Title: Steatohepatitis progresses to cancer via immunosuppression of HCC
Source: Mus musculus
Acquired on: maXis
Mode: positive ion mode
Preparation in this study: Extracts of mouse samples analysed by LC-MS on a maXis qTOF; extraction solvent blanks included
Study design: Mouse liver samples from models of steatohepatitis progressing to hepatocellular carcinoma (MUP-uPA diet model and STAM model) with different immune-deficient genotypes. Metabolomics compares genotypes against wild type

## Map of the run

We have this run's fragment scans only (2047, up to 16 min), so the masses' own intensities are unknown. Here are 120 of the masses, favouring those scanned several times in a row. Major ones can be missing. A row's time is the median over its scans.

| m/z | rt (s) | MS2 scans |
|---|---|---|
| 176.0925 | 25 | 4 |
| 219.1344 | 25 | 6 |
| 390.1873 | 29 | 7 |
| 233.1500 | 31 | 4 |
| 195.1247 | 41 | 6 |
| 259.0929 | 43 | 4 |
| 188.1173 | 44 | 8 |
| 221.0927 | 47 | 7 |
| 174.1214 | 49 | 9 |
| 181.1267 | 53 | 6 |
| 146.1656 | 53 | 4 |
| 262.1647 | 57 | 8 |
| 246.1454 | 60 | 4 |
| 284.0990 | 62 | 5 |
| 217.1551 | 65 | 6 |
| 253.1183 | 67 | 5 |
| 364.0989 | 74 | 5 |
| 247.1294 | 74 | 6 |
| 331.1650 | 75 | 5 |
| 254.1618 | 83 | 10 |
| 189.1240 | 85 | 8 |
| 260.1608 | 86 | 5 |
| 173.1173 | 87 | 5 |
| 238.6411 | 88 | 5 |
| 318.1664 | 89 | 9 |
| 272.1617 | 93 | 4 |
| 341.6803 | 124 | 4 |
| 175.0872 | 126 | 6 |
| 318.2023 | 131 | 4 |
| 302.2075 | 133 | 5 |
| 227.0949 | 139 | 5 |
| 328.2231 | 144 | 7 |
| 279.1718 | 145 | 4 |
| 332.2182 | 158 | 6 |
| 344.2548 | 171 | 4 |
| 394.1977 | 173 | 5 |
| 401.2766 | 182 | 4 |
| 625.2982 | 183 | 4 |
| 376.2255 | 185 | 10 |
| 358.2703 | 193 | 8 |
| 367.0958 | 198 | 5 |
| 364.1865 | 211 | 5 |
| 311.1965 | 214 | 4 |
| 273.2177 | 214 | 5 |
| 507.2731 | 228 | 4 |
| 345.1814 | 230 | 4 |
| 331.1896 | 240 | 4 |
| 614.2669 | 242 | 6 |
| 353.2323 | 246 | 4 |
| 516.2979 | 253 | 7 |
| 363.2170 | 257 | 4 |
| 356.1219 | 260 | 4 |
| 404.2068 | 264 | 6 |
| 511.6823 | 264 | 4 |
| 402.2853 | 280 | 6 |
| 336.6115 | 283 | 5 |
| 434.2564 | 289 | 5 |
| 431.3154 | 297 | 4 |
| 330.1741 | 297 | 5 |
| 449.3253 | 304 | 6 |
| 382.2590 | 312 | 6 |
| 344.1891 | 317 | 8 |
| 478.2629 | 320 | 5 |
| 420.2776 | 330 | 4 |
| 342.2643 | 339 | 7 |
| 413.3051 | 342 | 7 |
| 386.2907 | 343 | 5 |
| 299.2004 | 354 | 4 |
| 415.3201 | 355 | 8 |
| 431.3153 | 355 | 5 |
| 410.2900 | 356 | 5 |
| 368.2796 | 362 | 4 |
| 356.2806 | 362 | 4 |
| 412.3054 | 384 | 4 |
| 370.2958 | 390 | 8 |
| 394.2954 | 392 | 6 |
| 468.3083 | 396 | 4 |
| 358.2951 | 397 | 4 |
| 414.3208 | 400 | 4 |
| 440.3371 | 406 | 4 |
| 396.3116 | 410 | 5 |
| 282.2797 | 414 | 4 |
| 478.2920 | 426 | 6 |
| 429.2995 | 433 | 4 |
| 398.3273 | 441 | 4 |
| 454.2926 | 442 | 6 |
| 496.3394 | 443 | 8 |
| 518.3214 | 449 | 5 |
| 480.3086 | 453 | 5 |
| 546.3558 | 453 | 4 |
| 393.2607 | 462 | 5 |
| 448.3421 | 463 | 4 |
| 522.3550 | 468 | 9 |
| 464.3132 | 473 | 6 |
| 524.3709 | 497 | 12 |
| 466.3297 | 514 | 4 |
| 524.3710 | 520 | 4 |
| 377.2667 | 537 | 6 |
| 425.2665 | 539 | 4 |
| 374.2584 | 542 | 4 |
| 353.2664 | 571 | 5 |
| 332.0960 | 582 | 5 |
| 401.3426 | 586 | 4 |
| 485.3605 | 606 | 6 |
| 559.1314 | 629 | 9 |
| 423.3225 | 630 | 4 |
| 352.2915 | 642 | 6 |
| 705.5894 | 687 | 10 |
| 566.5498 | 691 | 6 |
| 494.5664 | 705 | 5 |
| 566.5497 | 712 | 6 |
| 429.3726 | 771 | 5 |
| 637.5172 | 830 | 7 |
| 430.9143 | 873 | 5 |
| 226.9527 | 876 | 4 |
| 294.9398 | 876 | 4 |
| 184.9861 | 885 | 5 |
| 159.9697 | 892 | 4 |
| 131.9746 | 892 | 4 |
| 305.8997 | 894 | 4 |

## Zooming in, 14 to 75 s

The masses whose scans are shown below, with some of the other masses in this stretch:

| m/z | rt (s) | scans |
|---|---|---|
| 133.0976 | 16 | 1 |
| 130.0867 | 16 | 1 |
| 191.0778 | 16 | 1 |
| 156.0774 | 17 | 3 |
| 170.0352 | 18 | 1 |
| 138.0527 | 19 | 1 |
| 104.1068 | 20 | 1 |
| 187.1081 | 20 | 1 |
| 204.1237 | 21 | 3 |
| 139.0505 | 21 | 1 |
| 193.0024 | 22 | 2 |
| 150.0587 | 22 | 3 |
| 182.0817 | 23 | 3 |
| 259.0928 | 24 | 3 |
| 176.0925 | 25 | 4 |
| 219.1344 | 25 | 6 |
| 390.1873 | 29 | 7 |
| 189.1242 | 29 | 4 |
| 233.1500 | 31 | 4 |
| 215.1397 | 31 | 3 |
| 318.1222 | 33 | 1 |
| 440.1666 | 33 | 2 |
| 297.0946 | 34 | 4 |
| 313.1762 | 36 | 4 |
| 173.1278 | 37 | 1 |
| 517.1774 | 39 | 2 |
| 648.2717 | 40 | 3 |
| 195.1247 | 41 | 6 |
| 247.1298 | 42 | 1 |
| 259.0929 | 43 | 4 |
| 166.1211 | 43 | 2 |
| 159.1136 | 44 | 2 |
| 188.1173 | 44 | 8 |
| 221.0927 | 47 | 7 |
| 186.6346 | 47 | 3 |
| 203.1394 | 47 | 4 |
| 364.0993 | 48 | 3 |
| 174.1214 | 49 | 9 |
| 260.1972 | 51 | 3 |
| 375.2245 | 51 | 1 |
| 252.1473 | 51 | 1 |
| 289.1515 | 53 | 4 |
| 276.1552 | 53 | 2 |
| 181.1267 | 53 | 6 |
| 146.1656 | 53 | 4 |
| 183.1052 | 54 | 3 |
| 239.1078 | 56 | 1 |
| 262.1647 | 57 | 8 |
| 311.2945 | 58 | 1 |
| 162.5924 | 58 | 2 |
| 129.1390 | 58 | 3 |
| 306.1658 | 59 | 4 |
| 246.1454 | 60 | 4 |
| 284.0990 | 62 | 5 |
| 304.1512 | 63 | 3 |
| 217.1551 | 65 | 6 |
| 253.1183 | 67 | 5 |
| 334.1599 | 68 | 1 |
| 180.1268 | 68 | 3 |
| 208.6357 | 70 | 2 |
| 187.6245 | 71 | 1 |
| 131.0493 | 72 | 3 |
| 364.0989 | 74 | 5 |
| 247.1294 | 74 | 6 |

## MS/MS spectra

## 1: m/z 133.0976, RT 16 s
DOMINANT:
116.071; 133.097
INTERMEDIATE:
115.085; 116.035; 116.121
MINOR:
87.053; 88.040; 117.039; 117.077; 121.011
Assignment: C5H13N2O2+; most likely C5H12N2O2 as [M+H]+. No structure assigned.
Possible structures for C5H12N2O2 [M+H]+ (probability): Ornithine, NCCCC(N)C(=O)O 0.49; none of these 0.51
Annotated peaks: 115.085 = C5H11N2O+; 116.071 = C5H10NO2+; 133.097 = C5H13N2O2+ precursor

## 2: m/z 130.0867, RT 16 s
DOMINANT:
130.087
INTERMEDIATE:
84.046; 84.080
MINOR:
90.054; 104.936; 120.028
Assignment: C6H12NO2+; most likely C6H11NO2 as [M+H]+. No structure assigned. Likely class: Carboxylic acids and derivatives.
Possible structures for C6H11NO2 [M+H]+ (probability): cycloleucine, NC1(C(=O)O)CCCC1 0.40; 2-(prop-1-en-2-ylamino)propanoic acid, C=C(C)NC(C)C(=O)O 0.04; Pipecolic acid, O=C(O)C1CCCCN1 0.03; none of these 0.53
Annotated peaks: 84.046 = C4H6NO+; 84.080 = C5H10N+; 90.054 = C3H8NO2+; 130.087 = C6H12NO2+ precursor

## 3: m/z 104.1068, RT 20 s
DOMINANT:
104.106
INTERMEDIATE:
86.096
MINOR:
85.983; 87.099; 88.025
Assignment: Composition C5H14NO+; not identified further.
Annotated peaks: 86.096 = C5H12N+; 104.106 = C5H14NO+ precursor

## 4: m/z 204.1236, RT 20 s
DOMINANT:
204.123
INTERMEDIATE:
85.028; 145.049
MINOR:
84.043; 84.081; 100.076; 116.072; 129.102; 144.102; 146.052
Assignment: Composition C9H18NO4+; not identified further. Likely class: Carboxylic acids and derivatives.
Annotated peaks: 84.043 = C4H6NO+; 84.081 = C5H10N+; 85.028 = C4H5O2+; 100.076 = C5H10NO+; 116.072 = C5H10NO2+; 144.102 = C7H14NO2+; 145.049 = C6H9O4+; 204.123 = C9H18NO4+ precursor

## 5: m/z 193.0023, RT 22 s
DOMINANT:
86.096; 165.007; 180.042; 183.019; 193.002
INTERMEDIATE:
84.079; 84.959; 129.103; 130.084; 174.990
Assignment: Losses from the precursor: CO to 165.007. No confident formula. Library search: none.

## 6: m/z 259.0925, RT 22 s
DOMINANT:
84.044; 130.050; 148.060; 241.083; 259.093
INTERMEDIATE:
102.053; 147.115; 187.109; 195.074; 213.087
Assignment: Composition C10H15N2O6+; not identified further. Likely class: Carboxylic acids and derivatives.
Annotated peaks: 84.044 = C4H6NO+; 102.053 = C4H8NO2+; 130.050 = C5H8NO3+; 148.060 = C5H10NO4+; 187.109 = C8H15N2O3+; 213.087 = C9H13N2O4+; 241.083 = C10H13N2O5+; 259.093 = C10H15N2O6+ precursor

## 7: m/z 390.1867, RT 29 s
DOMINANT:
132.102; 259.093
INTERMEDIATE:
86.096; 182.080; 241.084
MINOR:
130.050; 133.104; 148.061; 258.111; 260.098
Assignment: C16H28N3O8+; most likely C16H27N3O8 as [M+H]+. No structure assigned.
Annotated peaks: 86.096 = C5H12N+; 130.050 = C5H8NO3+; 132.102 = C6H14NO2+; 148.061 = C5H10NO4+; 182.080 = C9H12NO3+; 259.093 = C10H15N2O6+

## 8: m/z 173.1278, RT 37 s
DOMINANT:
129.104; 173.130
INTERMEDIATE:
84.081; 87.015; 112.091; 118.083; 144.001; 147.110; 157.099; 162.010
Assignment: Ion formula probably C8H17N2O2+.
Annotated peaks: 84.081 = C5H10N+; 129.104 = C6H13N2O+; 157.099 = C7H13N2O2+; 173.130 = C8H17N2O2+ precursor

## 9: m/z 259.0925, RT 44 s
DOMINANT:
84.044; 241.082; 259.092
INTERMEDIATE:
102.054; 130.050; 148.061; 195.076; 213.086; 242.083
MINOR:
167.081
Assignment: Composition C10H15N2O6+; not identified further. Likely class: Carboxylic acids and derivatives.
Annotated peaks: 84.044 = C4H6NO+; 102.054 = C4H8NO2+; 130.050 = C5H8NO3+; 148.061 = C5H10NO4+; 167.081 = C8H11N2O2+; 195.076 = C9H11N2O3+; 213.086 = C9H13N2O4+; 241.082 = C10H13N2O5+; 259.092 = C10H15N2O6+ precursor

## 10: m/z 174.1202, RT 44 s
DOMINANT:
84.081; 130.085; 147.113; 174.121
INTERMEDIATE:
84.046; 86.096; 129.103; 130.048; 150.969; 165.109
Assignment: No confident formula. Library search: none.

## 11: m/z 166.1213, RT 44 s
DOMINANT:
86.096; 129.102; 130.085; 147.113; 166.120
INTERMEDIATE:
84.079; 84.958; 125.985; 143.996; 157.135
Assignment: By mass alone: 86.096 C5H12N+, 84.079 C5H10N+. Commonly read as 86.096 (leucine or isoleucine immonium), 84.079 (lysine or pipecolate immonium), though other structures fit. No confident formula. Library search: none.

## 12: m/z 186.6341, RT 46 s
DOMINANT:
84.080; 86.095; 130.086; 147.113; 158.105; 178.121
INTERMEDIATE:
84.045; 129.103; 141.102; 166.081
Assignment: No confident formula. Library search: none.

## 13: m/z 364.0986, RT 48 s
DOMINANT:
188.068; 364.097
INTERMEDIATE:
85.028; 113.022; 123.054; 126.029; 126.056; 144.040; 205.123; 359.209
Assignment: C12H18N3O10+; most likely C12H17N3O10 as [M+H]+. No structure assigned. Likely class: Organooxygen compounds.
Possible structures for C12H17N3O10 [M+H]+ (probability): O=C(O)C1OC(OCCn2c([N+](=O)[O-])cnc2CO)C(O)C(O)C1O 0.24; O=C(O)C1OC(OCc2ncc([N+](=O)[O-])n2CCO)C(O)C(O)C1O (in silico) 0.04; none of these 0.72
Annotated peaks: 85.028 = C4H5O2+; 123.054 = C6H7N2O+; 126.029 = C4H4N3O2+; 126.056 = C6H8NO2+; 144.040 = C4H6N3O3+; 364.097 = C12H18N3O10+ precursor

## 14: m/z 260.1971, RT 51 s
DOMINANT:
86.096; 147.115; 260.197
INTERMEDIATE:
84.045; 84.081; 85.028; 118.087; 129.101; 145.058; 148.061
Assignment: C12H26N3O3+; most likely C12H25N3O3 as [M+H]+. No structure assigned. Likely class: Carboxylic acids and derivatives.
Annotated peaks: 84.045 = C4H6NO+; 84.081 = C5H10N+; 85.028 = C4H5O2+; 86.096 = C5H12N+; 118.087 = C5H12NO2+; 129.101 = C6H13N2O+; 260.197 = C12H26N3O3+ precursor

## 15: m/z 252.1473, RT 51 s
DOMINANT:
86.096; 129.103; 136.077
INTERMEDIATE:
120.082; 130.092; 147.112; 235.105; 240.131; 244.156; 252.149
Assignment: By mass alone: 86.096 C5H12N+. Commonly read as 86.096 (leucine or isoleucine immonium), though other structures fit. No confident formula. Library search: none.

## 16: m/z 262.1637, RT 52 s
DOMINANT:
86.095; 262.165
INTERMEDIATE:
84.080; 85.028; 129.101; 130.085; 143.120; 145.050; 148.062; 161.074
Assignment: acylcarnitine; CAR 5:0;O; C12H23NO5; [M+H]+. The places of the oxygens and of any double bond are not determined.
Annotated peaks: 84.080 = C5H10N+; 85.028 = C4H5O2+; 86.095 = C5H12N+; 130.085 = C6H12NO2+; 145.050 = C6H9O4+; 148.062 = C5H10NO4+; 262.165 = C12H24NO5+ precursor

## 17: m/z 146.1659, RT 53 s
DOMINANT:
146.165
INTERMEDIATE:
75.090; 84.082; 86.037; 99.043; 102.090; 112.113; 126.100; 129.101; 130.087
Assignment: Ion formula probably C7H20N3+. A better scan would help confirm this.

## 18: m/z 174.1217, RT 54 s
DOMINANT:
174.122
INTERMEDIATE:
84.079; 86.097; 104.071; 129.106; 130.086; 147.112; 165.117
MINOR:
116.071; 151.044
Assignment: Ion formula probably C7H16N3O2+. A better scan would help confirm this.
Annotated peaks: 84.079 = C5H10N+; 86.097 = C5H12N+; 104.071 = C4H10NO2+; 116.071 = C5H10NO2+; 130.086 = C6H12NO2+; 147.112 = C6H15N2O2+; 174.122 = C7H16N3O2+ precursor

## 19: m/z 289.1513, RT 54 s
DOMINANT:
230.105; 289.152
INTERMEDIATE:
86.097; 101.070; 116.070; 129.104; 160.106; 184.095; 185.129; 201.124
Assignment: C11H21N4O5+; most likely C11H20N4O5 as [M+H]+. No structure assigned. A better scan would help confirm this.
Annotated peaks: 86.097 = C5H12N+; 101.070 = C4H9N2O+; 116.070 = C5H10NO2+; 160.106 = C6H14N3O2+; 185.129 = C9H17N2O2+; 201.124 = C9H17N2O3+; 289.152 = C11H21N4O5+ precursor

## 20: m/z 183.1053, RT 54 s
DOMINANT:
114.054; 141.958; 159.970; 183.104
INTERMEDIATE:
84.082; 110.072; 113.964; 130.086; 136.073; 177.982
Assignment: Reads as inorganic or metal-containing ion. A better scan would help confirm this.

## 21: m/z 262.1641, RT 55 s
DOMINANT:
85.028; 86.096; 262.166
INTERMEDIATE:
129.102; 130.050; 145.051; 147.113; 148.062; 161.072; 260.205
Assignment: C12H24NO5+; most likely C12H23NO5 as [M+H]+. No structure assigned. A better scan would help confirm this.
Annotated peaks: 85.028 = C4H5O2+; 86.096 = C5H12N+; 130.050 = C5H8NO3+; 145.051 = C6H9O4+; 262.166 = C12H24NO5+ precursor

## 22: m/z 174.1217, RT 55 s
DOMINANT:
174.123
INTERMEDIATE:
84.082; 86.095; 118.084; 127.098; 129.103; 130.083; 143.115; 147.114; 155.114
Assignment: Ion formula probably C7H16N3O2+. A better scan would help confirm this.

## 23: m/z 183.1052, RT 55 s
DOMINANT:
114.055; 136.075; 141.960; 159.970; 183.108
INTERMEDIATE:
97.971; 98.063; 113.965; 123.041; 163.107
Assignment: Reads as inorganic or metal-containing ion. A better scan would help confirm this.

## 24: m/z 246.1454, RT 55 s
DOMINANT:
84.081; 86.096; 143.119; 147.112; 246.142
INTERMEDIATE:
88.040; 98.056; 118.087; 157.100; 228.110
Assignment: [M+H]+ of C10H19N3O4; a weak lead is Asparaginyl-Isoleucine, CCC(C)C(NC(=O)C(N)CC(N)=O)C(=O)O or something close to it. A better scan would help confirm this.
Possible structures for C10H19N3O4 [M+H]+ (probability): Asparaginyl-Isoleucine, CCC(C)C(NC(=O)C(N)CC(N)=O)C(=O)O 0.36; Asn-Leu, CC(C)CC(NC(=O)C(N)CC(N)=O)C(=O)O 0.03; none of these 0.61
Annotated peaks: 84.081 = C5H10N+; 86.096 = C5H12N+; 88.040 = C3H6NO2+; 118.087 = C5H12NO2+; 143.119 = C7H15N2O+; 147.112 = C6H15N2O2+; 246.142 = C10H20N3O4+ precursor

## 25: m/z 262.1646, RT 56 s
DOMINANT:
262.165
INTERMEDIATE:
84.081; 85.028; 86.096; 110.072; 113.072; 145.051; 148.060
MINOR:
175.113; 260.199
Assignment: C12H24NO5+; most likely C12H23NO5 as [M+H]+. No structure assigned. A better scan would help confirm this.
Annotated peaks: 84.081 = C5H10N+; 85.028 = C4H5O2+; 86.096 = C5H12N+; 145.051 = C6H9O4+; 148.060 = C5H10NO4+; 262.165 = C12H24NO5+ precursor

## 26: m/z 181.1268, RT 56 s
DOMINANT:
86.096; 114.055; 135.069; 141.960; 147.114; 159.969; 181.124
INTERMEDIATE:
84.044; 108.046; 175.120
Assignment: No confident formula. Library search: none.

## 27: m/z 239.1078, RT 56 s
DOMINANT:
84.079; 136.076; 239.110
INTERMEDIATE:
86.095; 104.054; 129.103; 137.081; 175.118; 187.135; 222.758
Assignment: By mass alone: 129.103 C6H13N2O+, 86.095 C5H12N+, 84.079 C5H10N+. Commonly read as 86.095 (leucine or isoleucine immonium), 84.079 (lysine or pipecolate immonium), though other structures fit. No confident formula. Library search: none.

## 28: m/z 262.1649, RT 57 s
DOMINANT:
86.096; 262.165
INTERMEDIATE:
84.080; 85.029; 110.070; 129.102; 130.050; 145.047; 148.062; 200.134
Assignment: C12H24NO5+; most likely C12H23NO5 as [M+H]+. No structure assigned. A better scan would help confirm this.
Annotated peaks: 84.080 = C5H10N+; 85.029 = C4H5O2+; 86.096 = C5H12N+; 130.050 = C5H8NO3+; 148.062 = C5H10NO4+; 262.165 = C12H24NO5+ precursor

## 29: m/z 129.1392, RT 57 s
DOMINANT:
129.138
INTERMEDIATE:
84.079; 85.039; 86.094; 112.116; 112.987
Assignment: C7H17N2+; most likely C7H16N2 as [M+H]+. No structure assigned.

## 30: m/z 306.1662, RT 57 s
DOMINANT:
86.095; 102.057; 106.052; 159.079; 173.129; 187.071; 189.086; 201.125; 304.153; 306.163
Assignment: Ion formula probably C12H24N3O6+. A better scan would help confirm this.
Possible structures for C12H23N3O6 [M+H]+ (probability): Ser-Leu-Ser, CC(C)CC(NC(=O)C(N)CO)C(=O)NC(CO)C(=O)O 0.10; Leu-Ser-Ser, CC(C)CC(N)C(=O)NC(CO)C(=O)NC(CO)C(=O)O 0.09; Thr-Val-Ser, CC(C)C(NC(=O)C(N)C(C)O)C(=O)NC(CO)C(=O)O 0.08; Ser-Ile-Ser, CCC(C)C(NC(=O)C(N)CO)C(=O)NC(CO)C(=O)O 0.07; Ile-Ser-Ser, CCC(C)C(N)C(=O)NC(CO)C(=O)NC(CO)C(=O)O 0.03; none of these 0.63
Annotated peaks: 86.095 = C5H12N+; 173.129 = C8H17N2O2+; 187.071 = C7H11N2O4+; 189.086 = C7H13N2O4+; 201.125 = C9H17N2O3+; 306.163 = C12H24N3O6+ precursor

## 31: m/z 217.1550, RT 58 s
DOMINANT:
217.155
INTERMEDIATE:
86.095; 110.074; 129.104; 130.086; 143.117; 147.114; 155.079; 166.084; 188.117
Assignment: Ion formula probably C10H21N2O3+. A better scan would help confirm this.

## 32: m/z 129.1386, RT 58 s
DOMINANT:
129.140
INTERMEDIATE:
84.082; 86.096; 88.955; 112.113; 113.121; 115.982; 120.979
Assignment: C7H17N2+; most likely C7H16N2 as [M+H]+. No structure assigned.
Possible structures for C7H16N2 [M+H]+ (probability): 2-N,2-N,3-trimethylbut-3-ene-1,2-diamine, C=C(C)C(CN)N(C)C 0.16; 1-Methylpyrrolidine-2-ethylamine, CN1CCCC1CCN 0.07; N,N-Dimethyl-N-(4-piperidinyl)amine, CN(C)C1CCNCC1 0.05; none of these 0.72
Annotated peaks: 84.082 = C5H10N+; 86.096 = C5H12N+; 112.113 = C7H14N+; 129.140 = C7H17N2+ precursor

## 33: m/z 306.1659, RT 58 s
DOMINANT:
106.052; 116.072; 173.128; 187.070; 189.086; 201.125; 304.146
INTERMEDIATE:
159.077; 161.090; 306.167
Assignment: Ion formula probably C12H24N3O6+. A better scan would help confirm this.
Possible structures for C12H23N3O6 [M+H]+ (probability): Ser-Leu-Ser, CC(C)CC(NC(=O)C(N)CO)C(=O)NC(CO)C(=O)O 0.10; Leu-Ser-Ser, CC(C)CC(N)C(=O)NC(CO)C(=O)NC(CO)C(=O)O 0.09; Thr-Val-Ser, CC(C)C(NC(=O)C(N)C(C)O)C(=O)NC(CO)C(=O)O 0.08; Ser-Ile-Ser, CCC(C)C(NC(=O)C(N)CO)C(=O)NC(CO)C(=O)O 0.07; Ile-Ser-Ser, CCC(C)C(N)C(=O)NC(CO)C(=O)NC(CO)C(=O)O 0.03; none of these 0.63
Annotated peaks: 116.072 = C5H10NO2+; 159.077 = C6H11N2O3+; 173.128 = C8H17N2O2+; 187.070 = C7H11N2O4+; 189.086 = C7H13N2O4+; 201.125 = C9H17N2O3+; 306.167 = C12H24N3O6+ precursor

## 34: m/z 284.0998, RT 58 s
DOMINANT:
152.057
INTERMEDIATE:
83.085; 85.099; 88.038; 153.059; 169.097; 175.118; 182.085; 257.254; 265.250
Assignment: Elutes with scan 24, and the two masses fit one molecule, C10H19N3O4, as [M+H]+ there and [M+K]+ here. From this scan alone: C10H14N5O5+; most likely C10H13N5O5 as [M+H]+. No structure assigned.
Annotated peaks: 83.085 = C6H11+; 152.057 = C5H6N5O+; 169.097 = C8H13N2O2+

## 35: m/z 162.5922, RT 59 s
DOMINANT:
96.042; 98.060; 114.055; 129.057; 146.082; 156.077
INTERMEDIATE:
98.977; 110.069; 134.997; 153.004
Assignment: No confident formula. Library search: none.

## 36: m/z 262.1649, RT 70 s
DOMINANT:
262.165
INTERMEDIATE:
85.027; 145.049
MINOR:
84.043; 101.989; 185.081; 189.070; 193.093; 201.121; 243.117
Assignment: Ion formula probably C12H24NO5+. A better scan would help confirm this.
Annotated peaks: 84.043 = C4H6NO+; 85.027 = C4H5O2+; 145.049 = C6H9O4+; 185.081 = C9H13O4+; 262.165 = C12H24NO5+ precursor

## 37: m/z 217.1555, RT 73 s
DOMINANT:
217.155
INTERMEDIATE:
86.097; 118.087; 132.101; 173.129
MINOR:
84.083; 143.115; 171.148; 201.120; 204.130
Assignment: C10H21N2O3+; most likely C10H20N2O3 as [M+H]+. No structure assigned. A better scan would help confirm this.
Annotated peaks: 86.097 = C5H12N+; 118.087 = C5H12NO2+; 132.101 = C6H14NO2+; 171.148 = C9H19N2O+; 173.129 = C8H17N2O2+; 217.155 = C10H21N2O3+ precursor

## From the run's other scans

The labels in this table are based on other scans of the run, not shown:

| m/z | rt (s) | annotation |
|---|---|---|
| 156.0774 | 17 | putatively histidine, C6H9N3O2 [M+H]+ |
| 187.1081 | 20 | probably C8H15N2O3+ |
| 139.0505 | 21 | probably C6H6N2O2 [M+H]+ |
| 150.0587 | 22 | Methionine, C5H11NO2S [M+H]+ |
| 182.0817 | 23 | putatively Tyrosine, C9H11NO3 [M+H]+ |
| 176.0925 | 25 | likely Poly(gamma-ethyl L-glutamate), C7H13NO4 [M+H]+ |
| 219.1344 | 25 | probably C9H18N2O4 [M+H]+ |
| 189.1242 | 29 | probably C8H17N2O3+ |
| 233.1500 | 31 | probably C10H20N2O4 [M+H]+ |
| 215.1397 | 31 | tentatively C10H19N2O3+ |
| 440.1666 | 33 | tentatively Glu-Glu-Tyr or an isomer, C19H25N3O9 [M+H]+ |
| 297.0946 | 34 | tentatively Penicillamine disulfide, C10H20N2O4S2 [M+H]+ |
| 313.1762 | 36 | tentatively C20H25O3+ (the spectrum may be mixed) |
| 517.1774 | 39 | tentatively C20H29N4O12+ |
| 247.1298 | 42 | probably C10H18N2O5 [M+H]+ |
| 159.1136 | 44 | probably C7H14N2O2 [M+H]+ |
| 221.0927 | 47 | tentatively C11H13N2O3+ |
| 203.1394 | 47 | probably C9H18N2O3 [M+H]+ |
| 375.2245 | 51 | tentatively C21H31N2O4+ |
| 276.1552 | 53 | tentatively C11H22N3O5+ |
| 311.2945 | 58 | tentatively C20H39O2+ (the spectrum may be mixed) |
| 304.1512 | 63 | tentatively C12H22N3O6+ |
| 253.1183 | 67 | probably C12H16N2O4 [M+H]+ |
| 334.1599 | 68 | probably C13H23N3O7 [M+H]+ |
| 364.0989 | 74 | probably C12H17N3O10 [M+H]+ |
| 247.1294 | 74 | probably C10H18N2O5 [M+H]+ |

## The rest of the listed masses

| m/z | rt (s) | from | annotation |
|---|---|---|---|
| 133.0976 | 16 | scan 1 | probably C5H12N2O2 [M+H]+ |
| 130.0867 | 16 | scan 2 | probably C6H11NO2 [M+H]+ |
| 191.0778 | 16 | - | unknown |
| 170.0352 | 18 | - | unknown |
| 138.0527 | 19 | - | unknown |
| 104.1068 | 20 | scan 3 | C5H14NO+ |
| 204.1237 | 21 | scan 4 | C9H18NO4+ |
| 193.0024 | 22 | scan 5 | unknown |
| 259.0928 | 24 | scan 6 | C10H15N2O6+ |
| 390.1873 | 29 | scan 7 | probably C16H27N3O8 [M+H]+ |
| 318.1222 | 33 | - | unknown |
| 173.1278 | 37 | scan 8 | tentatively C8H17N2O2+ |
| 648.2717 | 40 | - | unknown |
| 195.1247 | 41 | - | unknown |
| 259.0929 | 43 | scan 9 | C10H15N2O6+ |
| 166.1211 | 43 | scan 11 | unknown |
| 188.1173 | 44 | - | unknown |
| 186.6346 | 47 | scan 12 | unknown |
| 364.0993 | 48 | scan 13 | probably C12H17N3O10 [M+H]+ |
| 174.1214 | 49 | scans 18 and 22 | tentatively C7H16N3O2+ |
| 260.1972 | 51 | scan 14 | probably C12H25N3O3 [M+H]+ |
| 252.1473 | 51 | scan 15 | unknown |
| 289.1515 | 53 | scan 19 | probably C11H20N4O5 [M+H]+ |
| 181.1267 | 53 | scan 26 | unknown |
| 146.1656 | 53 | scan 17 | tentatively C7H20N3+ |
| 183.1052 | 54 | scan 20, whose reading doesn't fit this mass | unknown |
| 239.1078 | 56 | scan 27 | unknown |
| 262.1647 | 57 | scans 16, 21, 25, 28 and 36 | CAR 5:0;O, C12H23NO5 [M+H]+ |
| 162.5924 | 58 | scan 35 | unknown |
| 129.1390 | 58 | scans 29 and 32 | probably C7H16N2 [M+H]+ |
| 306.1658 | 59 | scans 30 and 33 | tentatively C12H24N3O6+ |
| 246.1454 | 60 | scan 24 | tentatively Asparaginyl-Isoleucine or an isomer, C10H19N3O4 [M+H]+ |
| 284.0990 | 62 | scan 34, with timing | probably C10H13N5O5 [M+H]+, though it may just be [M+K]+ of the molecule that gives 246.1454 (tentatively Asparaginyl-Isoleucine or an isomer) |
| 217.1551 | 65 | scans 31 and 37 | probably C10H20N2O3 [M+H]+ |
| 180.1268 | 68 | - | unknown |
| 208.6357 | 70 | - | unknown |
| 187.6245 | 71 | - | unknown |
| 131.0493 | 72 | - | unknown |